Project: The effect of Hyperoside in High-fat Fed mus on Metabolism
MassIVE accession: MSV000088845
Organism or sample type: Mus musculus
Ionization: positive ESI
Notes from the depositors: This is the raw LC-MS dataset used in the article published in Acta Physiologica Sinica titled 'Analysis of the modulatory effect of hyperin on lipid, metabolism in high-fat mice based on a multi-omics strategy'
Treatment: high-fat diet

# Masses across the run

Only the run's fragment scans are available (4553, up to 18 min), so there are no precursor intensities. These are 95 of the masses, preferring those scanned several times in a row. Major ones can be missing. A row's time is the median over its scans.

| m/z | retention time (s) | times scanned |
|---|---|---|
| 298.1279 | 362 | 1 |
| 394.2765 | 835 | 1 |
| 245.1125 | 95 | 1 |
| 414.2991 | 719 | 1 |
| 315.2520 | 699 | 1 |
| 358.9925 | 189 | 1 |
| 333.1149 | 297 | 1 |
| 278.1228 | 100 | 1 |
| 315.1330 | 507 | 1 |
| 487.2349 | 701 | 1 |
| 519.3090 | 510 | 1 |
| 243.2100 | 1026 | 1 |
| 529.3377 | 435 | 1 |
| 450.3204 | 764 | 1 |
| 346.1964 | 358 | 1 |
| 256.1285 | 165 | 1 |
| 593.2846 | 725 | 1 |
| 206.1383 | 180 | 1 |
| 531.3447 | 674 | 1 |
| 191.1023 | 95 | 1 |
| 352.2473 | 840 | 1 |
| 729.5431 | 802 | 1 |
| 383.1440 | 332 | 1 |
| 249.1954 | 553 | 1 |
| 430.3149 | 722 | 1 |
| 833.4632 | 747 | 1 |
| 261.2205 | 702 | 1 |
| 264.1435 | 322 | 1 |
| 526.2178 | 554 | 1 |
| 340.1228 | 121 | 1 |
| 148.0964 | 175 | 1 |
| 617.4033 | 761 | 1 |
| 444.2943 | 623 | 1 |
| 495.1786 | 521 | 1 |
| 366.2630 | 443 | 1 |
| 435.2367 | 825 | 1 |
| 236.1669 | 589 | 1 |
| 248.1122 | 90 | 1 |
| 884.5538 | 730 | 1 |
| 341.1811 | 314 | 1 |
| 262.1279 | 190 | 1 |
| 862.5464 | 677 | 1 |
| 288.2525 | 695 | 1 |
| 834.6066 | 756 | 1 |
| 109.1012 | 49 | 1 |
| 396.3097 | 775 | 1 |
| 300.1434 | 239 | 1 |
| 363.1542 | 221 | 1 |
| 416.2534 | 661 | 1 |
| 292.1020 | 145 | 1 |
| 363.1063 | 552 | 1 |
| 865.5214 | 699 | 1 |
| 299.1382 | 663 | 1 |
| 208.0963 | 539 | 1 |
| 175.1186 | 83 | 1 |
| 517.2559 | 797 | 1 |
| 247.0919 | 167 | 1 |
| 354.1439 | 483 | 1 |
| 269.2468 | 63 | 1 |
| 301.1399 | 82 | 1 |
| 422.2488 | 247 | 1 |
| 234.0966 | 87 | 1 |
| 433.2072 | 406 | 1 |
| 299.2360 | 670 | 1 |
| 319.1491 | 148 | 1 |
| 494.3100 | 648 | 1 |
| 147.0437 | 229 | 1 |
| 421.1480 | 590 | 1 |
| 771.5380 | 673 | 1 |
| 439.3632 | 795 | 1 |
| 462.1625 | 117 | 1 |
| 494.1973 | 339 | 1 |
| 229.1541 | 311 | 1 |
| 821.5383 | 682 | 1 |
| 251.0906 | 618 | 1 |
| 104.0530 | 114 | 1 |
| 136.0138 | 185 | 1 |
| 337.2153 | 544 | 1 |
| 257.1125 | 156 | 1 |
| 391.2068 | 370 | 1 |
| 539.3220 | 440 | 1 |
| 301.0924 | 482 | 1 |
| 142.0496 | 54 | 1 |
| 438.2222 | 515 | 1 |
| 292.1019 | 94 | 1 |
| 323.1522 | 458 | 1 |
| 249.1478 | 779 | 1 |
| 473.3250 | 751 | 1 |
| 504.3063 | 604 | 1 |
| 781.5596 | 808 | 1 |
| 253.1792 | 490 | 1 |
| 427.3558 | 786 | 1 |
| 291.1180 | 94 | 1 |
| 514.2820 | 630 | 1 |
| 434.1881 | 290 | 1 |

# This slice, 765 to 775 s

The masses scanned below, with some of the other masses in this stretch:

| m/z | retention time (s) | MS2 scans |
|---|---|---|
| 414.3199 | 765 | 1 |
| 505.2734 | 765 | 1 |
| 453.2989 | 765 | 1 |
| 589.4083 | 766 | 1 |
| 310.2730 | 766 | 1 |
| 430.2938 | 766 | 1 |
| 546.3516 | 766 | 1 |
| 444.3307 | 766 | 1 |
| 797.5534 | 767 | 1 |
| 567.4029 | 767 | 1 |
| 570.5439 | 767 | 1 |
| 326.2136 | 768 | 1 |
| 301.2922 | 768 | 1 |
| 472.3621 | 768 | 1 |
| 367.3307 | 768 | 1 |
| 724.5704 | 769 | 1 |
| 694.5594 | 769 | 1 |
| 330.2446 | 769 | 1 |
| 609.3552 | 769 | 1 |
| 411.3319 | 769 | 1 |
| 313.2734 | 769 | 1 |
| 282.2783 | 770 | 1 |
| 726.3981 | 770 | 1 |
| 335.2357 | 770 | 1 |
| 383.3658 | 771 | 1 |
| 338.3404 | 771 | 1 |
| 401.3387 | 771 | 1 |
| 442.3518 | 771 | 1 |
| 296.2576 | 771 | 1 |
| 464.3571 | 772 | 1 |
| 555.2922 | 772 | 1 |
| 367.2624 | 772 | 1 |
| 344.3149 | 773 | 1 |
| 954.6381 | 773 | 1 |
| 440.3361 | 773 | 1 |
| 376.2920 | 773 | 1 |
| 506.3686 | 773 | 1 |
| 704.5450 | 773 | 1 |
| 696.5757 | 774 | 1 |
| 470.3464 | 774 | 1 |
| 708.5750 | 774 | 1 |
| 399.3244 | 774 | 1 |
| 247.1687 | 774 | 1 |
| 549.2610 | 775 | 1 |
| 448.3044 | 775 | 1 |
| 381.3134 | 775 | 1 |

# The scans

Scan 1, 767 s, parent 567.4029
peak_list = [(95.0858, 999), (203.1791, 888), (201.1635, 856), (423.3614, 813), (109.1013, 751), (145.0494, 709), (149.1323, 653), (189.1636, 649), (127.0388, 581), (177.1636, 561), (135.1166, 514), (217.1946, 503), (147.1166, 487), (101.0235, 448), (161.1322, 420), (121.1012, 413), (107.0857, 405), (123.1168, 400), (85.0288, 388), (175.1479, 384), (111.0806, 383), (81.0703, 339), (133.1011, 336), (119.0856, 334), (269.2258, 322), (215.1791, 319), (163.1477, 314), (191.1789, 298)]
Level 4: C36H55O5+.
Peak assignments: 423.3614 = C30H47O+ (C6H8O4 lost); 269.2258 = C20H29+; 217.1946 = C16H25+; 215.1791 = C16H23+; 203.1791 = C15H23+; 201.1635 = C15H21+; 191.1789 = C14H23+; 189.1636 = C14H21+; 177.1636 = C13H21+; 175.1479 = C13H19+; 163.1477 = C12H19+; 161.1322 = C12H17+; 149.1323 = C11H17+; 147.1166 = C11H15+; 145.0494 = C6H9O4+; 135.1166 = C10H15+; 133.1011 = C10H13+; 127.0388 = C6H7O3+; 123.1168 = C9H15+; 121.1012 = C9H13+; 119.0856 = C9H11+; 111.0806 = C7H11O+; 109.1013 = C8H13+; 107.0857 = C8H11+; 101.0235 = C4H5O3+; 95.0858 = C7H11+; 85.0288 = C4H5O2+; 81.0703 = C6H9+

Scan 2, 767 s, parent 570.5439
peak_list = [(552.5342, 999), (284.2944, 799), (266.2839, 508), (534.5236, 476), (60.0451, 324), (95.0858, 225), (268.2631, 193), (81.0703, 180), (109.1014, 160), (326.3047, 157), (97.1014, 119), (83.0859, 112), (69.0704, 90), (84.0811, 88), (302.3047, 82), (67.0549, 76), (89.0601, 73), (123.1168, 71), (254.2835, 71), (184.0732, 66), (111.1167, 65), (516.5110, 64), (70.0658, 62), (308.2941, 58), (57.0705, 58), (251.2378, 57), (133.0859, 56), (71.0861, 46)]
Likely formula C35H71NO4 ([M+H]+, ion C35H72NO4+).
Peak assignments: 552.5342 = C35H70NO3+ (H2O lost); 534.5236 = C35H68NO2+ (2 H2O lost); 326.3047 = C20H40NO2+; 308.2941 = C20H38NO+; 302.3047 = C18H40NO2+; 284.2944 = C18H38NO+; 268.2631 = C17H34NO+; 266.2839 = C18H36N+; 254.2835 = C17H36N+; 123.1168 = C9H15+; 111.1167 = C8H15+; 109.1014 = C8H13+; 97.1014 = C7H13+; 95.0858 = C7H11+; 84.0811 = C5H10N+; 83.0859 = C6H11+; 81.0703 = C6H9+; 71.0861 = C5H11+; 70.0658 = C4H8N+; 69.0704 = C5H9+; 67.0549 = C5H7+; 60.0451 = C2H6NO+; 57.0705 = C4H9+

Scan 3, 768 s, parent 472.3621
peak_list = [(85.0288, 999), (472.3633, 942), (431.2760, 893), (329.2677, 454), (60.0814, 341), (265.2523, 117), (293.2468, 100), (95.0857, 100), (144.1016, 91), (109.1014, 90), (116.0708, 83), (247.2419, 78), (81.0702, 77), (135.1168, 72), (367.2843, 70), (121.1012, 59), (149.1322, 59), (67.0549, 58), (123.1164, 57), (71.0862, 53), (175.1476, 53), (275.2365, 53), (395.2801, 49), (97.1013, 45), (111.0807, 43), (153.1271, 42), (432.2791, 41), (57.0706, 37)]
Level 3: CAR 19:1;O2 | C26H49NO6 | [M+H]+. Only the carbons, unsaturation and extra oxygens of the chain are known.
Peak assignments: 472.3633 = precursor; 395.2801 = C23H39O5+; 367.2843 = C22H39O4+ (C4H11NO2 lost); 329.2677 = C19H37O4+ (C7H13NO2 lost); 293.2468 = C19H33O2+ (C7H17NO4 lost); 265.2523 = C18H33O+; 247.2419 = C18H31+; 175.1476 = C13H19+; 153.1271 = C10H17O+; 149.1322 = C11H17+; 144.1016 = C7H14NO2+; 135.1168 = C10H15+; 123.1164 = C9H15+; 121.1012 = C9H13+; 116.0708 = C5H10NO2+; 111.0807 = C7H11O+; 109.1014 = C8H13+; 97.1013 = C7H13+; 95.0857 = C7H11+; 85.0288 = C4H5O2+; 81.0702 = C6H9+; 71.0862 = C5H11+; 67.0549 = C5H7+; 60.0814 = C3H10N+

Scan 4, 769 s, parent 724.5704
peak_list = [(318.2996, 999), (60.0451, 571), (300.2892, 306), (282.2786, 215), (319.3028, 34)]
Best ion formula, uncertain: C42H78NO8+.
Peak assignments: 318.2996 = C18H40NO3+; 300.2892 = C18H38NO2+; 282.2786 = C18H36NO+; 60.0451 = C2H6NO+

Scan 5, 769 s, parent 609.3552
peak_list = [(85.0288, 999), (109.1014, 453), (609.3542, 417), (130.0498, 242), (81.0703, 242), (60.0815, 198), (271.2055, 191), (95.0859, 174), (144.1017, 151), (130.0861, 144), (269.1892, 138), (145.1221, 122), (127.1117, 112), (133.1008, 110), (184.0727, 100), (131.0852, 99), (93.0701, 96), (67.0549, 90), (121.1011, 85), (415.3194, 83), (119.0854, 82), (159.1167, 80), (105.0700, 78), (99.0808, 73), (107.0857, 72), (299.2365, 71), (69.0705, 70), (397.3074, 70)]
Formula candidates: C32H53N2O7S+, score 0.65. Under C32H53N2O7S+: peaks explained: 415.3194 C27H43O3+, 299.2365 C21H31O+, 271.2055 C19H27O+, 269.1892 C19H25O+, 159.1167 C12H15+, 145.1221 C8H17O2+, 144.1017 C7H14NO2+, 133.1008 C10H13+, 131.0852 C10H11+, 130.0861 C6H12NO2+, 130.0498 C5H8NO3+, 127.1117 C8H15O+, 121.1011 C9H13+, 119.0854 C9H11+, 109.1014 C8H13+, 107.0857 C8H11+, 105.0700 C8H9+, 99.0808 C6H11O+, 95.0859 C7H11+, 93.0701 C7H9+, 85.0288 C4H5O2+, 81.0703 C6H9+, 69.0705 C5H9+, 67.0549 C5H7+, 60.0815 C3H10N+.

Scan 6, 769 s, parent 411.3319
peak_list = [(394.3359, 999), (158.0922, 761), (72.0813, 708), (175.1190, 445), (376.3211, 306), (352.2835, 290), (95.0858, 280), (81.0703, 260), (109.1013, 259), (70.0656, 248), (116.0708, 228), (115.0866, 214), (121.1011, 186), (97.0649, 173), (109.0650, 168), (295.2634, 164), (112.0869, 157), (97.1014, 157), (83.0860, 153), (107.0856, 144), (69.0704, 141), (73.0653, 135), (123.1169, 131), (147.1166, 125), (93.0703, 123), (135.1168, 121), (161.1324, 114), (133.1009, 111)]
By mass alone: 161.1324 C12H17+, 158.0922 C6H12N3O2+, 147.1166 C11H15+, 135.1168 C10H15+, 133.1009 C10H13+, 123.1169 C9H15+, 121.1011 C9H13+, 116.0708 C5H10NO2+, 115.0866 C5H11N2O+, 112.0869 C5H10N3+, 109.1013 C8H13+, 109.0650 C7H9O+, 107.0856 C8H11+, 97.1014 C7H13+, 97.0649 C6H9O+, 95.0858 C7H11+, 93.0703 C7H9+, 83.0860 C6H11+, 81.0703 C6H9+, 70.0656 C4H8N+.

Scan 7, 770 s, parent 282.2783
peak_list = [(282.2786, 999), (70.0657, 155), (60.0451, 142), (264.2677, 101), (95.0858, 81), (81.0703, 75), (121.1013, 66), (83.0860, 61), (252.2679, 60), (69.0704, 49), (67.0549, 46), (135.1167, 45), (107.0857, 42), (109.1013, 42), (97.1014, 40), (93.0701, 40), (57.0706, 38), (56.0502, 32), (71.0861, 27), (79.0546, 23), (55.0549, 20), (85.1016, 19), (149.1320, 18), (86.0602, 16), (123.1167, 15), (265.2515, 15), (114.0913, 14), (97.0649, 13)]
The ion is C18H36NO+.
Peak assignments: 282.2786 = precursor; 265.2515 = C18H33O+ (NH3 lost); 264.2677 = C18H34N+ (H2O lost); 252.2679 = C17H34N+ (CH2O lost); 149.1320 = C11H17+; 135.1167 = C10H15+; 123.1167 = C9H15+ (C9H21NO lost); 121.1013 = C9H13+; 114.0913 = C6H12NO+ (C12H24 lost); 109.1013 = C8H13+ (C10H23NO lost); 107.0857 = C8H11+; 97.1014 = C7H13+ (C11H23NO lost); 97.0649 = C6H9O+ (C12H27N lost); 95.0858 = C7H11+ (C11H25NO lost); 93.0701 = C7H9+; 86.0602 = C4H8NO+ (C14H28 lost); 85.1016 = C6H13+ (C12H23NO lost); 83.0860 = C6H11+ (C12H25NO lost); 81.0703 = C6H9+; 79.0546 = C6H7+; 71.0861 = C5H11+; 70.0657 = C4H8N+; 69.0704 = C5H9+; 67.0549 = C5H7+; 60.0451 = C2H6NO+; 57.0706 = C4H9+; 56.0502 = C3H6N+; 55.0549 = C4H7+

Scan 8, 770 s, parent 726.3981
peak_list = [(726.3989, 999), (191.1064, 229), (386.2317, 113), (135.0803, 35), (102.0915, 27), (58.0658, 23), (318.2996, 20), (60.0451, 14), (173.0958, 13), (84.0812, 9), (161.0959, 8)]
Formula candidates: C44H56NO8+, score 0.49. By mass alone: 135.0803 C9H11O+, 102.0915 C5H12NO+.

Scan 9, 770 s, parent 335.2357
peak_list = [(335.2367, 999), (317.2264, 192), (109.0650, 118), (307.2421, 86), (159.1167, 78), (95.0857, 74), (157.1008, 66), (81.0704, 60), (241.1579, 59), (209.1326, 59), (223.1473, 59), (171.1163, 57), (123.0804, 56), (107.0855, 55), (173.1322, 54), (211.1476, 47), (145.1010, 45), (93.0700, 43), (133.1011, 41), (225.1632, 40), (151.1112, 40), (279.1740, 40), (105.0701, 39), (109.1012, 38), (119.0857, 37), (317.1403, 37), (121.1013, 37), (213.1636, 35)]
The ion is C24H31O+.
Peak assignments: 335.2367 = precursor; 317.2264 = C24H29+ (H2O lost); 307.2421 = C23H31+ (CO lost); 279.1740 = C20H23O+ (C4H8 lost); 241.1579 = C17H21O+ (C7H10 lost); 225.1632 = C17H21+ (C7H10O lost); 223.1473 = C17H19+ (C7H12O lost); 213.1636 = C16H21+ (C8H10O lost); 211.1476 = C16H19+ (C8H12O lost); 209.1326 = C16H17+ (C8H14O lost); 173.1322 = C13H17+ (C11H14O lost); 171.1163 = C13H15+ (C11H16O lost); 159.1167 = C12H15+ (C12H16O lost); 157.1008 = C12H13+ (C12H18O lost); 151.1112 = C10H15O+ (C14H16 lost); 145.1010 = C11H13+ (C13H18O lost); 133.1011 = C10H13+; 123.0804 = C8H11O+; 121.1013 = C9H13+; 119.0857 = C9H11+; 109.1012 = C8H13+; 109.0650 = C7H9O+; 107.0855 = C8H11+; 105.0701 = C8H9+; 95.0857 = C7H11+; 93.0700 = C7H9+; 81.0704 = C6H9+

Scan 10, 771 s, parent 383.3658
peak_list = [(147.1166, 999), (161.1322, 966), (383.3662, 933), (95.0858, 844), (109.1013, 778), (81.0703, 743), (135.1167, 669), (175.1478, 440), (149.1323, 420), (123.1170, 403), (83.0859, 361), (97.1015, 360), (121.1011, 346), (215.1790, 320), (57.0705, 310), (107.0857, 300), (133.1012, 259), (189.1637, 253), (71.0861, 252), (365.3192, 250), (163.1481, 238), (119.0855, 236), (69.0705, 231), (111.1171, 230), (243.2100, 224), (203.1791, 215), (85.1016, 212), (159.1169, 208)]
By mass alone: 163.1481 C12H19+, 161.1322 C12H17+, 159.1169 C12H15+, 149.1323 C11H17+, 147.1166 C11H15+, 135.1167 C10H15+, 133.1012 C10H13+, 123.1170 C9H15+, 121.1011 C9H13+, 119.0855 C9H11+, 111.1171 C8H15+, 109.1013 C8H13+, 107.0857 C8H11+, 97.1015 C7H13+, 95.0858 C7H11+, 85.1016 C6H13+, 83.0859 C6H11+, 81.0703 C6H9+.

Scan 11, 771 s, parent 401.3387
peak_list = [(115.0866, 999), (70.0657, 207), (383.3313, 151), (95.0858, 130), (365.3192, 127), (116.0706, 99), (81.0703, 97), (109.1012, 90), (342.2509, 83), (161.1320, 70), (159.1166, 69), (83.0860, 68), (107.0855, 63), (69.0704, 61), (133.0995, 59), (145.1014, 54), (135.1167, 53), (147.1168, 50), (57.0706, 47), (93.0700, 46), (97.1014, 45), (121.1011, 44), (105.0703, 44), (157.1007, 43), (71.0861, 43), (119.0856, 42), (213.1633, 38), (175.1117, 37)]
Losses from the precursor: 2 H2O to 365.3192. By mass alone: 161.1320 C12H17+, 159.1166 C12H15+, 147.1168 C11H15+, 145.1014 C11H13+, 135.1167 C10H15+, 116.0706 C5H10NO2+, 115.0866 C5H11N2O+, 109.1012 C8H13+, 107.0855 C8H11+, 95.0858 C7H11+, 81.0703 C6H9+.

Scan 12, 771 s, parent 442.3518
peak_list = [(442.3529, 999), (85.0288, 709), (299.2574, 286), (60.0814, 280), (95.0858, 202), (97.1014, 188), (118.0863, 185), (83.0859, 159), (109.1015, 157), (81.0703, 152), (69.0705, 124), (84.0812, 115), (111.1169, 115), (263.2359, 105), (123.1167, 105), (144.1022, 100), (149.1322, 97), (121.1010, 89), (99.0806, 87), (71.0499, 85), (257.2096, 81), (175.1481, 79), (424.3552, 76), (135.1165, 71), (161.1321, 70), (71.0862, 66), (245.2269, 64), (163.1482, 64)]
[M+H]+ of CAR 18:1;O, C25H47NO5 (rule-based lipid annotation).
Peak assignments: 442.3529 = precursor; 299.2574 = C18H35O3+ (C7H13NO2 lost); 263.2359 = C18H31O+ (C7H17NO4 lost); 175.1481 = C13H19+; 163.1482 = C12H19+; 161.1321 = C12H17+; 149.1322 = C11H17+; 144.1022 = C7H14NO2+; 135.1165 = C10H15+; 123.1167 = C9H15+; 121.1010 = C9H13+; 118.0863 = C5H12NO2+; 111.1169 = C8H15+; 109.1015 = C8H13+; 99.0806 = C6H11O+; 97.1014 = C7H13+; 95.0858 = C7H11+; 85.0288 = C4H5O2+; 84.0812 = C5H10N+; 83.0859 = C6H11+; 81.0703 = C6H9+; 71.0862 = C5H11+; 71.0499 = C4H7O+; 69.0705 = C5H9+; 60.0814 = C3H10N+

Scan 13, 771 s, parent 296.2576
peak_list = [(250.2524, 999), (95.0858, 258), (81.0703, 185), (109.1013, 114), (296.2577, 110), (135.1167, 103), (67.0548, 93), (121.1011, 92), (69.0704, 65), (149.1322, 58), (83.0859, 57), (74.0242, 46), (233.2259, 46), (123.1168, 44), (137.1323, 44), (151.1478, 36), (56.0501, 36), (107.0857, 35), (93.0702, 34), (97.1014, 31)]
The ion is C18H34NO2+.
Peak assignments: 296.2577 = precursor; 250.2524 = C17H32N+ (CH2O2 lost); 233.2259 = C17H29+ (CH5NO2 lost); 149.1322 = C11H17+ (C7H17NO2 lost); 137.1323 = C10H17+ (C8H17NO2 lost); 135.1167 = C10H15+ (C8H19NO2 lost); 123.1168 = C9H15+ (C9H19NO2 lost); 121.1011 = C9H13+ (C9H21NO2 lost); 109.1013 = C8H13+ (C10H21NO2 lost); 95.0858 = C7H11+; 83.0859 = C6H11+; 81.0703 = C6H9+; 74.0242 = C2H4NO2+; 69.0704 = C5H9+; 67.0548 = C5H7+

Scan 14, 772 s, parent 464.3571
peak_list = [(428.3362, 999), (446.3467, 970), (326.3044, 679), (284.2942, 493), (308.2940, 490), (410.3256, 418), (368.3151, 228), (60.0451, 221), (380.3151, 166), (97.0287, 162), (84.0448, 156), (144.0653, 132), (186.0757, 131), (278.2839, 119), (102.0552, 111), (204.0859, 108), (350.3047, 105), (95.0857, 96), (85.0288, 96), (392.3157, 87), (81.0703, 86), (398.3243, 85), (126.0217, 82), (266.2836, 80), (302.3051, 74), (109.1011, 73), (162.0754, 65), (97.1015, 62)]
Likely formula C24H49NO7 ([M+H]+, ion C24H50NO7+).
Peak assignments: 446.3467 = C24H48NO6+ (H2O lost); 428.3362 = C24H46NO5+ (2 H2O lost); 410.3256 = C24H44NO4+ (3 H2O lost); 392.3157 = C24H42NO3+; 380.3151 = C23H42NO3+; 368.3151 = C22H42NO3+; 350.3047 = C22H40NO2+; 326.3044 = C20H40NO2+ (C4H10O5 lost); 302.3051 = C18H40NO2+ (C6H10O5 lost); 284.2942 = C18H38NO+ (C6H12O6 lost); 266.2836 = C18H36N+ (C6H14O7 lost); 204.0859 = C8H14NO5+; 186.0757 = C8H12NO4+; 162.0754 = C6H12NO4+; 144.0653 = C6H10NO3+; 109.1011 = C8H13+; 102.0552 = C4H8NO2+; 97.1015 = C7H13+; 97.0287 = C5H5O2+; 95.0857 = C7H11+; 85.0288 = C4H5O2+; 84.0448 = C4H6NO+; 81.0703 = C6H9+; 60.0451 = C2H6NO+

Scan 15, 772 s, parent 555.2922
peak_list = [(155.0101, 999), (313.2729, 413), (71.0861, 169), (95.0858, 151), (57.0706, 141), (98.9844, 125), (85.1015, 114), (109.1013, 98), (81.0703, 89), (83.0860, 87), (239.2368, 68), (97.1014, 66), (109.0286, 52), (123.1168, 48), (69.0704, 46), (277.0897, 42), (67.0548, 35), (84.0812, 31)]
Probably LPI 16:0, C25H49O12P, as [M+H-H2O]+.
Peak assignments: 313.2729 = C19H37O3+; 239.2368 = C16H31O+; 155.0101 = C3H8O5P+; 123.1168 = C9H15+; 109.1013 = C8H13+; 109.0286 = C6H5O2+; 98.9844 = H4O4P+; 97.1014 = C7H13+; 95.0858 = C7H11+; 85.1015 = C6H13+; 83.0860 = C6H11+; 81.0703 = C6H9+; 71.0861 = C5H11+; 69.0704 = C5H9+; 57.0706 = C4H9+

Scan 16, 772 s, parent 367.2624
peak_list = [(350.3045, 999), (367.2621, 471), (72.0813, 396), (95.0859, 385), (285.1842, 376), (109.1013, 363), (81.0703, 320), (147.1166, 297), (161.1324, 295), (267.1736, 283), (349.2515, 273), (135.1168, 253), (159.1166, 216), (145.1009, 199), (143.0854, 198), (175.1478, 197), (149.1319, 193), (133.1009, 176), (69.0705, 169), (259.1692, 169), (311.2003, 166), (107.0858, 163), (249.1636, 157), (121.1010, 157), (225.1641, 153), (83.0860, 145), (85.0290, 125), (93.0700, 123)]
Best ion formula, uncertain: C25H35O2+.
Peak assignments: 367.2621 = precursor; 349.2515 = C25H33O+ (H2O lost); 311.2003 = C21H27O2+ (C4H8 lost); 285.1842 = C19H25O2+ (C6H10 lost); 267.1736 = C19H23O+ (C6H12O lost); 259.1692 = C17H23O2+ (C8H12 lost); 249.1636 = C19H21+ (C6H14O2 lost); 225.1641 = C17H21+ (C8H14O2 lost); 175.1478 = C13H19+ (C12H16O2 lost); 161.1324 = C12H17+; 159.1166 = C12H15+; 149.1319 = C11H17+; 147.1166 = C11H15+; 145.1009 = C11H13+; 143.0854 = C11H11+; 135.1168 = C10H15+; 133.1009 = C10H13+; 121.1010 = C9H13+; 109.1013 = C8H13+; 107.0858 = C8H11+; 95.0859 = C7H11+; 93.0700 = C7H9+; 85.0290 = C4H5O2+; 83.0860 = C6H11+; 81.0703 = C6H9+; 69.0705 = C5H9+

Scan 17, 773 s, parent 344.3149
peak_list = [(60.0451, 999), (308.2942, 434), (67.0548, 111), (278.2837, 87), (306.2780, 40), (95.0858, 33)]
Likely formula C20H41NO3 ([M+H]+, ion C20H42NO3+).
Peak assignments: 308.2942 = C20H38NO+ (2 H2O lost); 278.2837 = C19H36N+; 67.0548 = C5H7+; 60.0451 = C2H6NO+

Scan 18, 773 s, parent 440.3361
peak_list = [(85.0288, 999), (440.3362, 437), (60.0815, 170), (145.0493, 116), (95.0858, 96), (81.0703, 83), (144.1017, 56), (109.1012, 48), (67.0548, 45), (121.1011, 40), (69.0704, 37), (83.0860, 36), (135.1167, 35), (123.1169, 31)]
Fragments are those of a acylcarnitine. Mass fits CAR 18:2;O, C25H45NO5, as [M+H]+. Only the carbons, unsaturation and extra oxygens of the chain are known.
Peak assignments: 440.3362 = precursor; 145.0493 = C6H9O4+; 144.1017 = C7H14NO2+; 121.1011 = C9H13+; 109.1012 = C8H13+; 95.0858 = C7H11+; 85.0288 = C4H5O2+; 81.0703 = C6H9+; 67.0548 = C5H7+; 60.0815 = C3H10N+

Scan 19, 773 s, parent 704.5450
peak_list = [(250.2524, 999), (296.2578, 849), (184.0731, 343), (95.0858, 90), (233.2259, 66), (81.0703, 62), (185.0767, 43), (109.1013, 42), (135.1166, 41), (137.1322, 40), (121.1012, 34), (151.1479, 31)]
By mass alone: 95.0858 C7H11+, 81.0703 C6H9+.

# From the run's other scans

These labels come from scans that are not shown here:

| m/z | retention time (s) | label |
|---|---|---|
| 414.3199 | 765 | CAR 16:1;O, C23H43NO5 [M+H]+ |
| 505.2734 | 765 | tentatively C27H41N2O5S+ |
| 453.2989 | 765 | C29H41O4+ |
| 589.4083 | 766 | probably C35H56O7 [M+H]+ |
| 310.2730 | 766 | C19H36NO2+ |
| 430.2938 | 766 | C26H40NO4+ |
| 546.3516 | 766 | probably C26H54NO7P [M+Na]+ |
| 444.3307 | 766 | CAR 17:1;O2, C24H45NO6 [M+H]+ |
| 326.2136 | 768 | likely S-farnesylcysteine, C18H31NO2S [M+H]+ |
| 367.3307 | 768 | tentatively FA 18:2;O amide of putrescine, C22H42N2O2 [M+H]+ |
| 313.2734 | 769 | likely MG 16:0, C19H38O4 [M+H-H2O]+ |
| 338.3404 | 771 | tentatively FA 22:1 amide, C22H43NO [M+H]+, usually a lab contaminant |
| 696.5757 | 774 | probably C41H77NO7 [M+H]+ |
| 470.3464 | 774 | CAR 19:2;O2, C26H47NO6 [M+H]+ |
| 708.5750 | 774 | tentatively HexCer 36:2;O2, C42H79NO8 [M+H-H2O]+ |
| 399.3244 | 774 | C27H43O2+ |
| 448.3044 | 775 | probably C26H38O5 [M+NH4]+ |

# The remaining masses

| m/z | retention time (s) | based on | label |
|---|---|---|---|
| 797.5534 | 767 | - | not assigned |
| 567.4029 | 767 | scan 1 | C36H55O5+ |
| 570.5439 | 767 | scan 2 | probably C35H71NO4 [M+H]+ |
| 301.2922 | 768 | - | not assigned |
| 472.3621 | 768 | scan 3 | CAR 19:1;O2, C26H49NO6 [M+H]+ |
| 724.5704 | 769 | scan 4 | tentatively C42H78NO8+ |
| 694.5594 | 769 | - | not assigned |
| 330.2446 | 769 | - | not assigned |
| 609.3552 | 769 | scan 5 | not assigned |
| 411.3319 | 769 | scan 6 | not assigned |
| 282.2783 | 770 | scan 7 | C18H36NO+ |
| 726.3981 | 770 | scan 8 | not assigned |
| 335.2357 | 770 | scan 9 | C24H31O+ |
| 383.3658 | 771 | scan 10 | not assigned |
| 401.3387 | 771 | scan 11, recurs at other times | not assigned (perhaps background, or a peak's tail) |
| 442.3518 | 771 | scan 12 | CAR 18:1;O, C25H47NO5 [M+H]+ |
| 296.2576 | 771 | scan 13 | C18H34NO2+ |
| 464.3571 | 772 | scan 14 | probably C24H49NO7 [M+H]+ |
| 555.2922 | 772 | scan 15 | likely LPI 16:0, C25H49O12P [M+H-H2O]+ |
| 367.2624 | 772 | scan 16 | tentatively C25H35O2+ |
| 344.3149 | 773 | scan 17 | probably C20H41NO3 [M+H]+ |
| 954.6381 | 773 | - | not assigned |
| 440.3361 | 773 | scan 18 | CAR 18:2;O, C25H45NO5 [M+H]+ |
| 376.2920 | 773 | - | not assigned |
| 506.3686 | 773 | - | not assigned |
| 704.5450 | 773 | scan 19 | not assigned |
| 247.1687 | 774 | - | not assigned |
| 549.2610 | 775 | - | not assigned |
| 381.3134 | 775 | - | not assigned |